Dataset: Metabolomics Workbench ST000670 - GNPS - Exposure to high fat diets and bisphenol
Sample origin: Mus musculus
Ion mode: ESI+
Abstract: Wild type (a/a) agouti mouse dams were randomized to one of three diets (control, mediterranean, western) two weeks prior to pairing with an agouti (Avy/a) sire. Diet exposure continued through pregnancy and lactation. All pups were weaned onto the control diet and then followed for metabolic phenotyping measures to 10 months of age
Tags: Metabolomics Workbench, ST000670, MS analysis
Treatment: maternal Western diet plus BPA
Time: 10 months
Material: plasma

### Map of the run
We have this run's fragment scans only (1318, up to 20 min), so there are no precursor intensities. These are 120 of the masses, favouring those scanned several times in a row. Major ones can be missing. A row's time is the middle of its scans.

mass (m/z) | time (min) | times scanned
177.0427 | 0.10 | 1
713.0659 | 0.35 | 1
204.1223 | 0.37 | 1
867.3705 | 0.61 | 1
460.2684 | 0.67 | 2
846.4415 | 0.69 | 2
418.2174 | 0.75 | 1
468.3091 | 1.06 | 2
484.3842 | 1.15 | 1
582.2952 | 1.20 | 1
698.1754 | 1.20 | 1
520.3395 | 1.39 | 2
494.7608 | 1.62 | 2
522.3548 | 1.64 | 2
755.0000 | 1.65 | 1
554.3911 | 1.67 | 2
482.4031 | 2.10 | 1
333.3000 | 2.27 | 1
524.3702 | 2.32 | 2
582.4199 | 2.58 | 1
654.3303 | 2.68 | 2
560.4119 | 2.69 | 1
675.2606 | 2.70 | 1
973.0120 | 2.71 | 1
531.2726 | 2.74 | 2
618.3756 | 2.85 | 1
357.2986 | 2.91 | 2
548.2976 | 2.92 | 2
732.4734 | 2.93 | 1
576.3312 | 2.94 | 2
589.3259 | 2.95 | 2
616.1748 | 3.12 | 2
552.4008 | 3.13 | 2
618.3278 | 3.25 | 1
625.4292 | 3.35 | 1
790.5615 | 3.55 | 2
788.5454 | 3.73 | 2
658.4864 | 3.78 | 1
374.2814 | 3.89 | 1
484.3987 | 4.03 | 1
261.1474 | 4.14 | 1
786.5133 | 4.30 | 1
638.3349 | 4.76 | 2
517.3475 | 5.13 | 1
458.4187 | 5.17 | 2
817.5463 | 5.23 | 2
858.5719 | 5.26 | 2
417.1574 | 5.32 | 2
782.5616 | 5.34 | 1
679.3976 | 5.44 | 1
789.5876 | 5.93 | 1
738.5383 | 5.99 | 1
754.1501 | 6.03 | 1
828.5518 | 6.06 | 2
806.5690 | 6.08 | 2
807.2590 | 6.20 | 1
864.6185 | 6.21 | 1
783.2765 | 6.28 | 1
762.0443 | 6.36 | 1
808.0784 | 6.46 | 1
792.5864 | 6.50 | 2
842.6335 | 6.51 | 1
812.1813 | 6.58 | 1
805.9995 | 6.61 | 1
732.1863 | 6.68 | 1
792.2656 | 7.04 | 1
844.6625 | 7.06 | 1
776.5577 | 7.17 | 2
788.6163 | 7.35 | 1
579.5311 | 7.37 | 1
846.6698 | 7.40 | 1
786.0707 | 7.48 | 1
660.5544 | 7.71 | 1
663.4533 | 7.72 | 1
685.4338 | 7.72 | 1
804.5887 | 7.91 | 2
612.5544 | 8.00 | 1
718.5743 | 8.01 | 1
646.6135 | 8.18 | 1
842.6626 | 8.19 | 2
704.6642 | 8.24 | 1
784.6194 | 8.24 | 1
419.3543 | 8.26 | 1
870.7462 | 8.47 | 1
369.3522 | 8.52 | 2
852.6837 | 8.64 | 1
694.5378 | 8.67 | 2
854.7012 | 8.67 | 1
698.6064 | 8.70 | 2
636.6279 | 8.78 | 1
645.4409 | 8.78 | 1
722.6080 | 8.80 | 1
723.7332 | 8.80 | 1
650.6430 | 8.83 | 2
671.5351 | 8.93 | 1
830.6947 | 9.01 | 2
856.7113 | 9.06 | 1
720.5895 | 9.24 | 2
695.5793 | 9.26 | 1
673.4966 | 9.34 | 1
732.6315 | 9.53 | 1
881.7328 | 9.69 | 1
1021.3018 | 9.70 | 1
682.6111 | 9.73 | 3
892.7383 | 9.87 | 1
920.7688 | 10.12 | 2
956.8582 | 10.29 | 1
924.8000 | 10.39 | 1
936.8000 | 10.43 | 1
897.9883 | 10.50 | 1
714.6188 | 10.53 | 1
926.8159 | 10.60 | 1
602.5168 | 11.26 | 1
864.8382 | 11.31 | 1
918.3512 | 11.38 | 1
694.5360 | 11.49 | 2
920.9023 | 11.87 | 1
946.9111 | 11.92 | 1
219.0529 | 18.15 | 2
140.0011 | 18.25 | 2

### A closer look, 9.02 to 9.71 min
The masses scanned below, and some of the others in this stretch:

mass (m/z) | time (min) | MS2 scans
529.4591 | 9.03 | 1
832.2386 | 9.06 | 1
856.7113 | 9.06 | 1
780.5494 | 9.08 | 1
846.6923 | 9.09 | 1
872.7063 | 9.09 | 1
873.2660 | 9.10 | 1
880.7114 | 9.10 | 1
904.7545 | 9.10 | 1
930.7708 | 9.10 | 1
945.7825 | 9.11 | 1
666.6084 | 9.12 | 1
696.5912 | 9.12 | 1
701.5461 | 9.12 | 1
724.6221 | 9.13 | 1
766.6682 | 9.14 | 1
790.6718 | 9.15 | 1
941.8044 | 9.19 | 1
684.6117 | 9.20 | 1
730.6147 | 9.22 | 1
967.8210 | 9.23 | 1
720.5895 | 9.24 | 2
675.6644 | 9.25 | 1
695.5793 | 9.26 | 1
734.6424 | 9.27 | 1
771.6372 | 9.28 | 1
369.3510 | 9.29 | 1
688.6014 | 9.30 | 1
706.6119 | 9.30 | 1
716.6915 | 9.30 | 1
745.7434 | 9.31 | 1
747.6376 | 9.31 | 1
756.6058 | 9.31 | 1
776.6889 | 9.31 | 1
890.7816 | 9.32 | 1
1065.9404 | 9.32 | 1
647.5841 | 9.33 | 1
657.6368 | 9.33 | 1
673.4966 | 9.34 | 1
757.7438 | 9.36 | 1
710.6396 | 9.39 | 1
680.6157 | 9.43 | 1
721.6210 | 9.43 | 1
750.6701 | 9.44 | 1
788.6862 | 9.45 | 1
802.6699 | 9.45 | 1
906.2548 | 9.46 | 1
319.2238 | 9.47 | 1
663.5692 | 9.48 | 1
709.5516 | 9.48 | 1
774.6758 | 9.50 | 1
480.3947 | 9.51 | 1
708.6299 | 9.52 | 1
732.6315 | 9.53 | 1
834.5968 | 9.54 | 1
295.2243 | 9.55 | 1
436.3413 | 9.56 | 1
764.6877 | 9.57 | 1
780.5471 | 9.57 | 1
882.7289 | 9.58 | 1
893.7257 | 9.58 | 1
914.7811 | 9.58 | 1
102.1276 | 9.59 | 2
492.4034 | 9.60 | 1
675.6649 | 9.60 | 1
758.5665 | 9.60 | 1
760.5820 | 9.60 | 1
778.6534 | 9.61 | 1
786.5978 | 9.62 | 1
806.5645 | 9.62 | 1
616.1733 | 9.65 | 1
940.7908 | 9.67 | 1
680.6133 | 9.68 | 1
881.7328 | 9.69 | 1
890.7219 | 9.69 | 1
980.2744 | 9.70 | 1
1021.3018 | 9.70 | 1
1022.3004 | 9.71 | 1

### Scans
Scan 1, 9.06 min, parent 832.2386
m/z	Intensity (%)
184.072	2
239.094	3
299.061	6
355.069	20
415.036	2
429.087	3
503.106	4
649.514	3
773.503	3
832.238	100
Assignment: Likely siloxane background ion. A better scan would help confirm this. (p = 0.93)

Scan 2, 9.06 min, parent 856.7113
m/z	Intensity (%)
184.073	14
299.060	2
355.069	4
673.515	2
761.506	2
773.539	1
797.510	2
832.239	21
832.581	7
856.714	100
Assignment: [M+H]+ of PC O-42:2, C50H98NO7P (rule-based lipid annotation). Sum composition; the individual chains are not resolved.
Peaks:
  856.714 precursor
  673.515 C38H74O7P+ loss of C12H25N
  184.073 C5H15NO4P+

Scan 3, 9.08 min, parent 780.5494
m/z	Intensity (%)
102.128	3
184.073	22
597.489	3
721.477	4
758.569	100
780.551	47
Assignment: Ion formula probably C42H80NNaO8P+. This ion alone may not settle the call. Much of the strong signal is not assigned to this ion.

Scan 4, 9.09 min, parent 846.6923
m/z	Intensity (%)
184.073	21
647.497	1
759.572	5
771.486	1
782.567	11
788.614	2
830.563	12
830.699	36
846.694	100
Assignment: Fragments are those of a phosphatidylcholine. Mass fits PC 40:0, C48H96NO8P, as [M+H]+.
Peaks:
  846.694 precursor
  788.614 C44H87NO8P+ loss of C4H10
  647.497 C36H72O7P+ loss of C12H25NO
  184.073 C5H15NO4P+

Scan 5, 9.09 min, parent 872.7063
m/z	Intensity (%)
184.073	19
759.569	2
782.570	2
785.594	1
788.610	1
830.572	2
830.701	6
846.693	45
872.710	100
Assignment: Likely formula C50H98NO8P ([M+H]+, ion C50H99NO8P+). (p = 0.82). Class: Glycerophospholipids. A better scan would help confirm this.
Peaks:
  872.710 precursor
  846.693 C48H97NO8P+ loss of C2H2
  830.701 C48H97NO7P+ loss of C2H2O
  184.073 C5H15NO4P+

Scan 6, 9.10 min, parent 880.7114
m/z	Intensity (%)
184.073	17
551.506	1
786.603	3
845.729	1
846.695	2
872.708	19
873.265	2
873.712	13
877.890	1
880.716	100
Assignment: Lipid: PC O-44:4 (C52H98NO7P, [M+H]+).
Peaks:
  880.716 precursor
  184.073 C5H15NO4P+

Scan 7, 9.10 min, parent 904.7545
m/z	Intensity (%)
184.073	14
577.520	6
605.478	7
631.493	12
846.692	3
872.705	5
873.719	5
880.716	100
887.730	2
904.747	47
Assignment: Ion formula probably C55H102NO8+. A better scan would help confirm this. Much of the strong signal is not assigned to this ion.

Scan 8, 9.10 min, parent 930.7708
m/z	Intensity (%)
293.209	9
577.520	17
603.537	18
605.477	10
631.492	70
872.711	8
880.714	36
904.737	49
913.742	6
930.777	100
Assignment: Ion formula probably C57H104NO8+.
Peaks:
  930.777 precursor
  880.714 C56H96O7+•
  872.711 C54H96O8+•
  631.492 C39H67O6+
  605.477 C37H65O6+
  603.537 C39H71O4+
  577.520 C37H69O4+
  293.209 C18H29O3+

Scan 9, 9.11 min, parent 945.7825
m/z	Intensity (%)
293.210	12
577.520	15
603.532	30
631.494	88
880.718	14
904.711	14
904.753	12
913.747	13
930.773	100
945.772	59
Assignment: Ion formula probably C57H105N2O8+. This ion alone may not settle the call. (p = 0.78).
Peaks:
  880.718 C56H96O7+•
  631.494 C39H67O6+
  577.520 C37H69O4+
  293.210 C18H29O3+

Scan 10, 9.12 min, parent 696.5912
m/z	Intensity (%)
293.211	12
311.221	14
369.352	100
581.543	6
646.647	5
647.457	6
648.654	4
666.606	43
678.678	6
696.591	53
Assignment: Likely formula C45H74O4 ([M+NH4]+, ion C45H78NO4+). (p = 0.94). Class: Steroids and steroid derivatives.
Peaks:
  696.591 precursor
  369.352 C27H45+
  311.221 C18H31O4+
  293.211 C18H29O3+

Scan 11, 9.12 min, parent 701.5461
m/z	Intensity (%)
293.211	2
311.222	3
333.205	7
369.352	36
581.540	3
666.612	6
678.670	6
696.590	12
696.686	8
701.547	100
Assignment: Elutes with scan 10, and together they fit one molecule, C45H74O4, as [M+NH4]+ there and [M+Na]+ here. The ion is then C45H74NaO4+.
Peaks:
  701.547 precursor
  369.352 C27H45+
  311.222 C18H31O4+
  293.211 C18H29O3+

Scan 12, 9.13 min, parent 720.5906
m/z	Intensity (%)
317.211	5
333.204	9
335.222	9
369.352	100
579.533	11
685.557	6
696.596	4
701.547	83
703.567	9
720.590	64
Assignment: Tentatively CCCCCC(O)C=CC1C(=O)C=CC1CC=CCCCC(=O)OC1CCC2(C)C(=CCC3C2CCC2(C)C(C(C)CCCC(C)C)CCC32)C1 (C47H74O4, [M+NH4]+). (p = 0.67). Class: Steroids and steroid derivatives.
Ranked candidates for C47H74O4 [M+NH4]+:
  0.67 CCCCCC(O)C=CC1C(=O)C=CC1CC=CCCCC(=O)OC1CCC2(C)C(=CCC3C2CCC2(C)C(C(C)CCCC(C)C)CCC32)C1
  0.33 none of these
Peaks:
  720.590 precursor
  703.567 C47H75O4+ loss of NH3
  685.557 C47H73O3+ loss of H2O + NH3
  579.533 C37H71O4+ loss of C10H7N
  369.352 C27H45+
  335.222 C20H31O4+
  333.204 C20H29O4+
  317.211 C20H29O3+

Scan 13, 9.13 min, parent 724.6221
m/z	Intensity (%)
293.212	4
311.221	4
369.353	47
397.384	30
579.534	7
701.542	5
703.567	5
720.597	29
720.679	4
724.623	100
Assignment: Ion formula probably C47H82NO4+. (p = 0.79).
Peaks:
  724.623 precursor
  579.534 C37H71O4+ loss of C10H11N
  397.384 C29H49+
  369.353 C27H45+
  311.221 C18H31O4+
  293.212 C18H29O3+

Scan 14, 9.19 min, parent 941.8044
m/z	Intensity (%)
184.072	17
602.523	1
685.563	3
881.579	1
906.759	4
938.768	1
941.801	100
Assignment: Ion formula probably C55H110N2O7P+. (p = 0.59).
Ranked candidates for C55H109N2O7P [M+H]+:
  0.07 CCCCCCCCCCCC=CC(OC(=O)CCCCCCCCCCCCCCC)C(COP(=O)([O-])OCC[N+](C)(C)C)NC(=O)CCCCCCCCCCCCCCCCC
  0.04 CCCCCCCCCCCCCC=CC(OC(=O)CCCCCCCCCCCCCCC)C(COP(=O)([O-])OCC[N+](C)(C)C)NC(=O)CCCCCCCCCCCCCCC
  0.89 none of these
Peaks:
  941.801 precursor
  685.563 C39H78N2O5P+
  184.072 C5H15NO4P+

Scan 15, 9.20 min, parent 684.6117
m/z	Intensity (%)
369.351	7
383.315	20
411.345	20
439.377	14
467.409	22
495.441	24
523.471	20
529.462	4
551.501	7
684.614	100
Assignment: Level 3: TG 38:0 | C41H78O6 | [M+NH4]+.
Peaks:
  684.614 precursor
  551.501 C35H67O4+ loss of C6H15NO2
  523.471 C33H63O4+ loss of C8H19NO2
  495.441 C31H59O4+ loss of C10H23NO2
  467.409 C29H55O4+
  439.377 C27H51O4+
  411.345 C25H47O4+
  383.315 C23H43O4+
  369.351 C27H45+

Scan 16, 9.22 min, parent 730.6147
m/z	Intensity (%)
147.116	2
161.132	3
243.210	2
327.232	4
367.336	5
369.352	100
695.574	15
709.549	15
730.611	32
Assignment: Likely the lipid CE 22:6;O (C49H76O3, [M+NH4]+). (p = 0.85).
Peaks:
  730.611 precursor
  695.574 C49H75O2+ loss of H2O + NH3
  369.352 C27H45+
  367.336 C27H43+

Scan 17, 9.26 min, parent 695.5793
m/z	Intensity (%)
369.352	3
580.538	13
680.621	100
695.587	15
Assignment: Likely inorganic or metal-containing ion. A better scan would help confirm this. (p = 0.50)

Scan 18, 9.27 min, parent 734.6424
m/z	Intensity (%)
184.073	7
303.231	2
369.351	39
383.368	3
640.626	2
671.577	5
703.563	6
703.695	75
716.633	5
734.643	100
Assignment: Ion formula probably C49H84NO3+. A better scan would help confirm this.

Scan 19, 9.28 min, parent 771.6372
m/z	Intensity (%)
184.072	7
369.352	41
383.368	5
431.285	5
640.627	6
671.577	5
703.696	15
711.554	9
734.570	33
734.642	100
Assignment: Ion formula probably C44H88N2O6P+. A better scan would help confirm this. Much of the strong signal is not assigned to this ion.

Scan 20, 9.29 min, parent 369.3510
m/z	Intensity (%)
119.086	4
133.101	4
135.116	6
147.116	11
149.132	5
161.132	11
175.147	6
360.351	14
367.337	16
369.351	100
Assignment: Composition C27H45+; not identified further. (p = 1.00). Class: Steroids and steroid derivatives.
Peaks:
  369.351 precursor
  175.147 C13H19+ loss of C14H26
  161.132 C12H17+
  149.132 C11H17+
  147.116 C11H15+
  135.116 C10H15+
  133.101 C10H13+
  119.086 C9H11+

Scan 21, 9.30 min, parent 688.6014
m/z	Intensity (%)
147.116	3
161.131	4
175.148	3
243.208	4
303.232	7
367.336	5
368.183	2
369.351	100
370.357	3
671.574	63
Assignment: cholesteryl ester; CE 20:5; C47H74O2; [M+NH4]+.
Peaks:
  671.574 C47H75O2+ loss of NH3
  369.351 C27H45+
  367.336 C27H43+
  303.232 C20H31O2+

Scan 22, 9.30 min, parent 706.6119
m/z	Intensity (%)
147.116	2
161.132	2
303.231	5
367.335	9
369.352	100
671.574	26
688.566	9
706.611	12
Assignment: Lipid CE 20:4;O (C47H76O3, [M+NH4]+); chains and positions are not fixed. (p = 0.99).
Peaks:
  706.611 precursor
  671.574 C47H75O2+ loss of H2O + NH3
  369.352 C27H45+
  367.335 C27H43+
  303.231 C20H31O2+

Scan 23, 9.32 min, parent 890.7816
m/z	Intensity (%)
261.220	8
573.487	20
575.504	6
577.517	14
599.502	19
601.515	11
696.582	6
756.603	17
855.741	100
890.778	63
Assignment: Likely formula C55H100O7 ([M+NH4]+, ion C55H104NO7+). (p = 0.97). Class: Glycerolipids.
Peaks:
  890.778 precursor
  855.741 C55H99O6+ loss of H2O + NH3
  601.515 C39H69O4+
  577.517 C37H69O4+
  575.504 C37H67O4+
  573.487 C37H65O4+
  261.220 C18H29O+

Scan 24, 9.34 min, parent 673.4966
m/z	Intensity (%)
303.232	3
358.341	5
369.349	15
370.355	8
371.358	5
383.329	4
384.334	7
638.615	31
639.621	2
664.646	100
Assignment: Likely inorganic or metal-containing ion. (p = 0.80)

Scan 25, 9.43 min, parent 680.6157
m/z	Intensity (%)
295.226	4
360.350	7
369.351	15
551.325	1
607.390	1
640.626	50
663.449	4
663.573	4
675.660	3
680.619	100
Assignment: Ion formula probably C42H82NO5+. A better scan would help confirm this. (p = 0.76).
Peaks:
  680.619 precursor
  369.351 C27H45+
  295.226 C18H31O3+

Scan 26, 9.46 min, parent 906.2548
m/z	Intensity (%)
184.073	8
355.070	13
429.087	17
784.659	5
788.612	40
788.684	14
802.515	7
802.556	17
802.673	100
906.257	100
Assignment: Likely siloxane background ion. A better scan would help confirm this. (p = 0.93)

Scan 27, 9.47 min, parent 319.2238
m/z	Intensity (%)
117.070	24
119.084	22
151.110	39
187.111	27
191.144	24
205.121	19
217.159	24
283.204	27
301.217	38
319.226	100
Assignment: Composition C20H31O3+; not identified further. (p = 1.00).
Peaks:
  319.226 precursor
  301.217 C20H29O2+ loss of H2O
  283.204 C20H27O+ loss of 2 H2O
  217.159 C15H21O+ loss of C5H10O2
  205.121 C13H17O2+ loss of C7H14O
  191.144 C13H19O+ loss of C7H12O2
  187.111 C13H15O+ loss of C7H16O2
  117.070 C9H9+

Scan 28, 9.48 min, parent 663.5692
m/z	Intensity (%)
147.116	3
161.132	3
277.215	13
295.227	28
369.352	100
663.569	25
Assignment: Likely formula C45H74O3 ([M+H]+, ion C45H75O3+). (p = 1.00). Class: Steroids and steroid derivatives.
Ranked candidates for C45H74O3 [M+H]+:
  0.14 CCCCCc1oc(CCCCCCC(=O)OC2CCC3(C)C(=CCC4C3CCC3(C)C(C(C)CCCC(C)C)CCC43)C2)c(C)c1C
  0.86 none of these
Peaks:
  663.569 precursor
  369.352 C27H45+
  295.227 C18H31O3+
  277.215 C18H29O2+

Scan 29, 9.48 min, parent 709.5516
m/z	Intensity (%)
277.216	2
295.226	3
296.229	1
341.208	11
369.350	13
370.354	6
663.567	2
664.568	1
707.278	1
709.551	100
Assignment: Likely formula C47H74O3 ([M+Na]+, ion C47H74NaO3+). (p = 0.79). Class: Steroids and steroid derivatives. A better scan would help confirm this.
Peaks:
  709.551 precursor
  341.208 C20H30NaO3+
  295.226 C18H31O3+
  277.216 C18H29O2+

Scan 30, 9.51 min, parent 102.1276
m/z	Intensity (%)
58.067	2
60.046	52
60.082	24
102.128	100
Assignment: Ion formula probably C6H16N+.

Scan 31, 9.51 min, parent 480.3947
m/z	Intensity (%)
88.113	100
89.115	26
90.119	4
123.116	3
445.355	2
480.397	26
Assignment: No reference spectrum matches. Tentative formulas, best first: C31H50N3O+ 0.27. By mass alone: 88.113 C5H14N+.

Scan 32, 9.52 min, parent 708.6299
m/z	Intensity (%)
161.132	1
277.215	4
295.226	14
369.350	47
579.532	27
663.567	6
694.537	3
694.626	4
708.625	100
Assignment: Tentatively CCCc1oc(CCCCCCCCCCC(=O)OC2CCC3(C)C(=CCC4C3CCC3(C)C(C(C)CCCC(C)C)CCC43)C2)c(C)c1C or a related isomer (C47H78O3, [M+NH4]+). (p = 0.51). Class: Steroids and steroid derivatives. A better scan would help confirm this.
Peaks:
  708.625 precursor
  369.350 C27H45+
  295.226 C18H31O3+
  277.215 C18H29O2+

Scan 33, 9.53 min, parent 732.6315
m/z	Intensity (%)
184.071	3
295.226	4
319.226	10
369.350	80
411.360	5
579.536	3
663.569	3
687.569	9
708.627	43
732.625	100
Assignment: Ion formula probably C49H82NO3+. A better scan would help confirm this. (p = 0.60).
Peaks:
  732.625 precursor
  687.569 C47H75O3+ loss of C2H7N
  411.360 C29H47O+
  369.350 C27H45+
  319.226 C20H31O3+
  295.226 C18H31O3+

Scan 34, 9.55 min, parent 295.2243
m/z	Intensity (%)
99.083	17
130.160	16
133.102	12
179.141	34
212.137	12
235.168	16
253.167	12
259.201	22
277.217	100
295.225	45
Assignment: Composition C18H31O3+; not identified further. A better scan would help confirm this.

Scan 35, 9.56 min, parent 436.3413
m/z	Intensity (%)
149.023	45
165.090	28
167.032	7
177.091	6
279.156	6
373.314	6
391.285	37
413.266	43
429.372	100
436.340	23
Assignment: Composition C26H46NO4+; not identified further. A better scan would help confirm this. Much of the strong signal is not assigned to this ion.

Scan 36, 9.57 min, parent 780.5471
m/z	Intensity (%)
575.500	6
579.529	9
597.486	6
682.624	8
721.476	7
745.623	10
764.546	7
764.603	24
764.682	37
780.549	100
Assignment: Ion formula probably C42H80NNaO8P+. A better scan would help confirm this.

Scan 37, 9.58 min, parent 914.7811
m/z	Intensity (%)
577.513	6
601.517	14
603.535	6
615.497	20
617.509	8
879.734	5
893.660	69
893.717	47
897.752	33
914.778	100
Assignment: Ion formula probably C57H104NO7+. A better scan would help confirm this.

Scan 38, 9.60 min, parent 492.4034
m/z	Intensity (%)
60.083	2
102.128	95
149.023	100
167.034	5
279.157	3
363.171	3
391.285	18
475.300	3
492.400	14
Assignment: Ion formula probably C30H54NO4+. A better scan would help confirm this. (p = 0.76).
Peaks:
  492.400 precursor
  391.285 C24H39O4+ loss of C6H15N
  167.034 C8H7O4+
  149.023 C8H5O3+

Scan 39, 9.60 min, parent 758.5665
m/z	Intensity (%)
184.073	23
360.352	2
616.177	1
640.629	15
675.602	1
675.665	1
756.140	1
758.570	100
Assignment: Level 3: PC 34:2 | C42H80NO8P | [M+H]+. Only the total of carbons and double bonds is known.
Peaks:
  758.570 precursor
  184.073 C5H15NO4P+

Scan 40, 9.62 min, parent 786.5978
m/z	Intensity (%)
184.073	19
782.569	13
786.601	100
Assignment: Ion formula probably C44H85NO8P+. (p = 0.84). Class: Glycerophospholipids.
Peaks:
  786.601 precursor
  184.073 C5H15NO4P+

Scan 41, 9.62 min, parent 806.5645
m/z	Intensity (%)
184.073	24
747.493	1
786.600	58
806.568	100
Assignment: Composition C44H82NNaO8P+; not identified further. This ion alone may not settle the call.

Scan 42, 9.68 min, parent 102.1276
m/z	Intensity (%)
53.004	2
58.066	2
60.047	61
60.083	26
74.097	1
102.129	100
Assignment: Ion formula probably C6H16N+.

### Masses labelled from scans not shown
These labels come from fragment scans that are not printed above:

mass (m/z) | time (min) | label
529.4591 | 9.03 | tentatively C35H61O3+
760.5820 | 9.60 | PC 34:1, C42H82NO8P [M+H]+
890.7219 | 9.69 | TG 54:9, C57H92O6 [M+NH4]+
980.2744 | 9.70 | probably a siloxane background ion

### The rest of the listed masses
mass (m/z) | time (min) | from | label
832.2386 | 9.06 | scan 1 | probably a siloxane background ion
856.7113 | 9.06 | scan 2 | PC O-42:2, C50H98NO7P [M+H]+
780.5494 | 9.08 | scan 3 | tentatively C42H80NNaO8P+ (the spectrum may be mixed)
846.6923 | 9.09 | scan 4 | PC 40:0, C48H96NO8P [M+H]+
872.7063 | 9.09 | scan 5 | probably C50H98NO8P [M+H]+
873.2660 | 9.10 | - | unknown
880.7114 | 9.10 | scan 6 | PC O-44:4, C52H98NO7P [M+H]+
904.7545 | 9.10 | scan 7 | tentatively C55H102NO8+ (the spectrum may be mixed)
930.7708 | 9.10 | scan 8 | tentatively C57H104NO8+
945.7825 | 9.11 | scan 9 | tentatively C57H105N2O8+
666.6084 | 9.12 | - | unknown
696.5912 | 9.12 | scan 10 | probably C45H74O4 [M+NH4]+
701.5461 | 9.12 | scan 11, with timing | probably [M+Na]+ of the molecule that gives 696.5912 (C45H74O4)
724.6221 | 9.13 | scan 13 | tentatively C47H82NO4+
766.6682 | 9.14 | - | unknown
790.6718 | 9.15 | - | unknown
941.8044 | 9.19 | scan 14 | tentatively C55H110N2O7P+
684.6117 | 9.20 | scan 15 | TG 38:0, C41H78O6 [M+NH4]+
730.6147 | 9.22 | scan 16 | likely CE 22:6;O, C49H76O3 [M+NH4]+
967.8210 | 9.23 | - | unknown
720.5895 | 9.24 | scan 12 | tentatively CCCCCC(O)C=CC1C(=O)C=CC1CC=CCCCC(=O)OC1CCC2(C)C(=CCC3C2CCC2(C)C(C(C)CCCC(C)C)CCC32)C1, C47H74O4 [M+NH4]+
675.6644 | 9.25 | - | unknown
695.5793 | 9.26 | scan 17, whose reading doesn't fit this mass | unknown
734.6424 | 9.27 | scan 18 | tentatively C49H84NO3+
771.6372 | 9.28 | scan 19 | tentatively C44H88N2O6P+ (the spectrum may be mixed)
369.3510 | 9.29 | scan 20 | C27H45+
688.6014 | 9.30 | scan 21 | CE 20:5, C47H74O2 [M+NH4]+
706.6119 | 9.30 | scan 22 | CE 20:4;O, C47H76O3 [M+NH4]+
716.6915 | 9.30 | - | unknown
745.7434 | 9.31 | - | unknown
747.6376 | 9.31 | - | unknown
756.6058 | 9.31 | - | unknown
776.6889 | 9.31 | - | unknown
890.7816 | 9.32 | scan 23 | probably C55H100O7 [M+NH4]+
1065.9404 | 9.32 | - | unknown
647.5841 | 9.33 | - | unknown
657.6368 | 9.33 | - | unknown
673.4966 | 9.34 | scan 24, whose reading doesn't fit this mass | unknown
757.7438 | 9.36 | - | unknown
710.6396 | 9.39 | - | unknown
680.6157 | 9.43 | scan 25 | tentatively C42H82NO5+
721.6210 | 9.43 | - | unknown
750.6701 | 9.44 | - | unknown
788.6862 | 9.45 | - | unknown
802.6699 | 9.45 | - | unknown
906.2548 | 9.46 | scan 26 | probably a siloxane background ion
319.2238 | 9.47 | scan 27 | C20H31O3+
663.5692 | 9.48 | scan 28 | probably C45H74O3 [M+H]+
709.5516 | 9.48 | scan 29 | probably C47H74O3 [M+Na]+
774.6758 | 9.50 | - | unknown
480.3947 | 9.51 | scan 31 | unknown
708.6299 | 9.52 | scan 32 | tentatively CCCc1oc(CCCCCCCCCCC(=O)OC2CCC3(C)C(=CCC4C3CCC3(C)C(C(C)CCCC(C)C)CCC43)C2)c(C)c1C or an isomer, C47H78O3 [M+NH4]+
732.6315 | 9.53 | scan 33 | tentatively C49H82NO3+
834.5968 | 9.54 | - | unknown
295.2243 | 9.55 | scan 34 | probably C18H31O3+
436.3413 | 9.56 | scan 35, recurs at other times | probably C26H46NO4+ (the spectrum may be mixed) (perhaps background, or a peak's tail)
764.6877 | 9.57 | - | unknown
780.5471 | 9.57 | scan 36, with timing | probably [M+Na]+ of the molecule that gives 758.5665 (PC 34:2)
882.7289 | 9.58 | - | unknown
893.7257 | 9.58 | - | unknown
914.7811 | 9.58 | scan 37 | tentatively C57H104NO7+
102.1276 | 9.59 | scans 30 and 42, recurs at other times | tentatively C6H16N+ (perhaps background, or a peak's tail)
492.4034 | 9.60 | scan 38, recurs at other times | tentatively C30H54NO4+ (perhaps background, or a peak's tail)
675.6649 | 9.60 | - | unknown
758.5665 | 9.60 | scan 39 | PC 34:2, C42H80NO8P [M+H]+
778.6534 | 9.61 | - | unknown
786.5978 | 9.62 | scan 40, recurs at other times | tentatively C44H85NO8P+ (perhaps background, or a peak's tail)
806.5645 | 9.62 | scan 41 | probably C44H82NNaO8P+
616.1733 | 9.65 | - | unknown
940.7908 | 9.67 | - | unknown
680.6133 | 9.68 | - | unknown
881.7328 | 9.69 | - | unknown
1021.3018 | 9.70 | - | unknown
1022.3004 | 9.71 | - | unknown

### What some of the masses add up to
- At 9.12 min, 2 masses probably come from one molecule, C45H74O4: 696.5912 [M+NH4]+ and 701.5461 [M+Na]+.
- At 9.60 min, 2 masses probably come from one molecule, PC 34:2 (C42H80NO8P): 758.5665 [M+H]+ and 780.5471 [M+Na]+.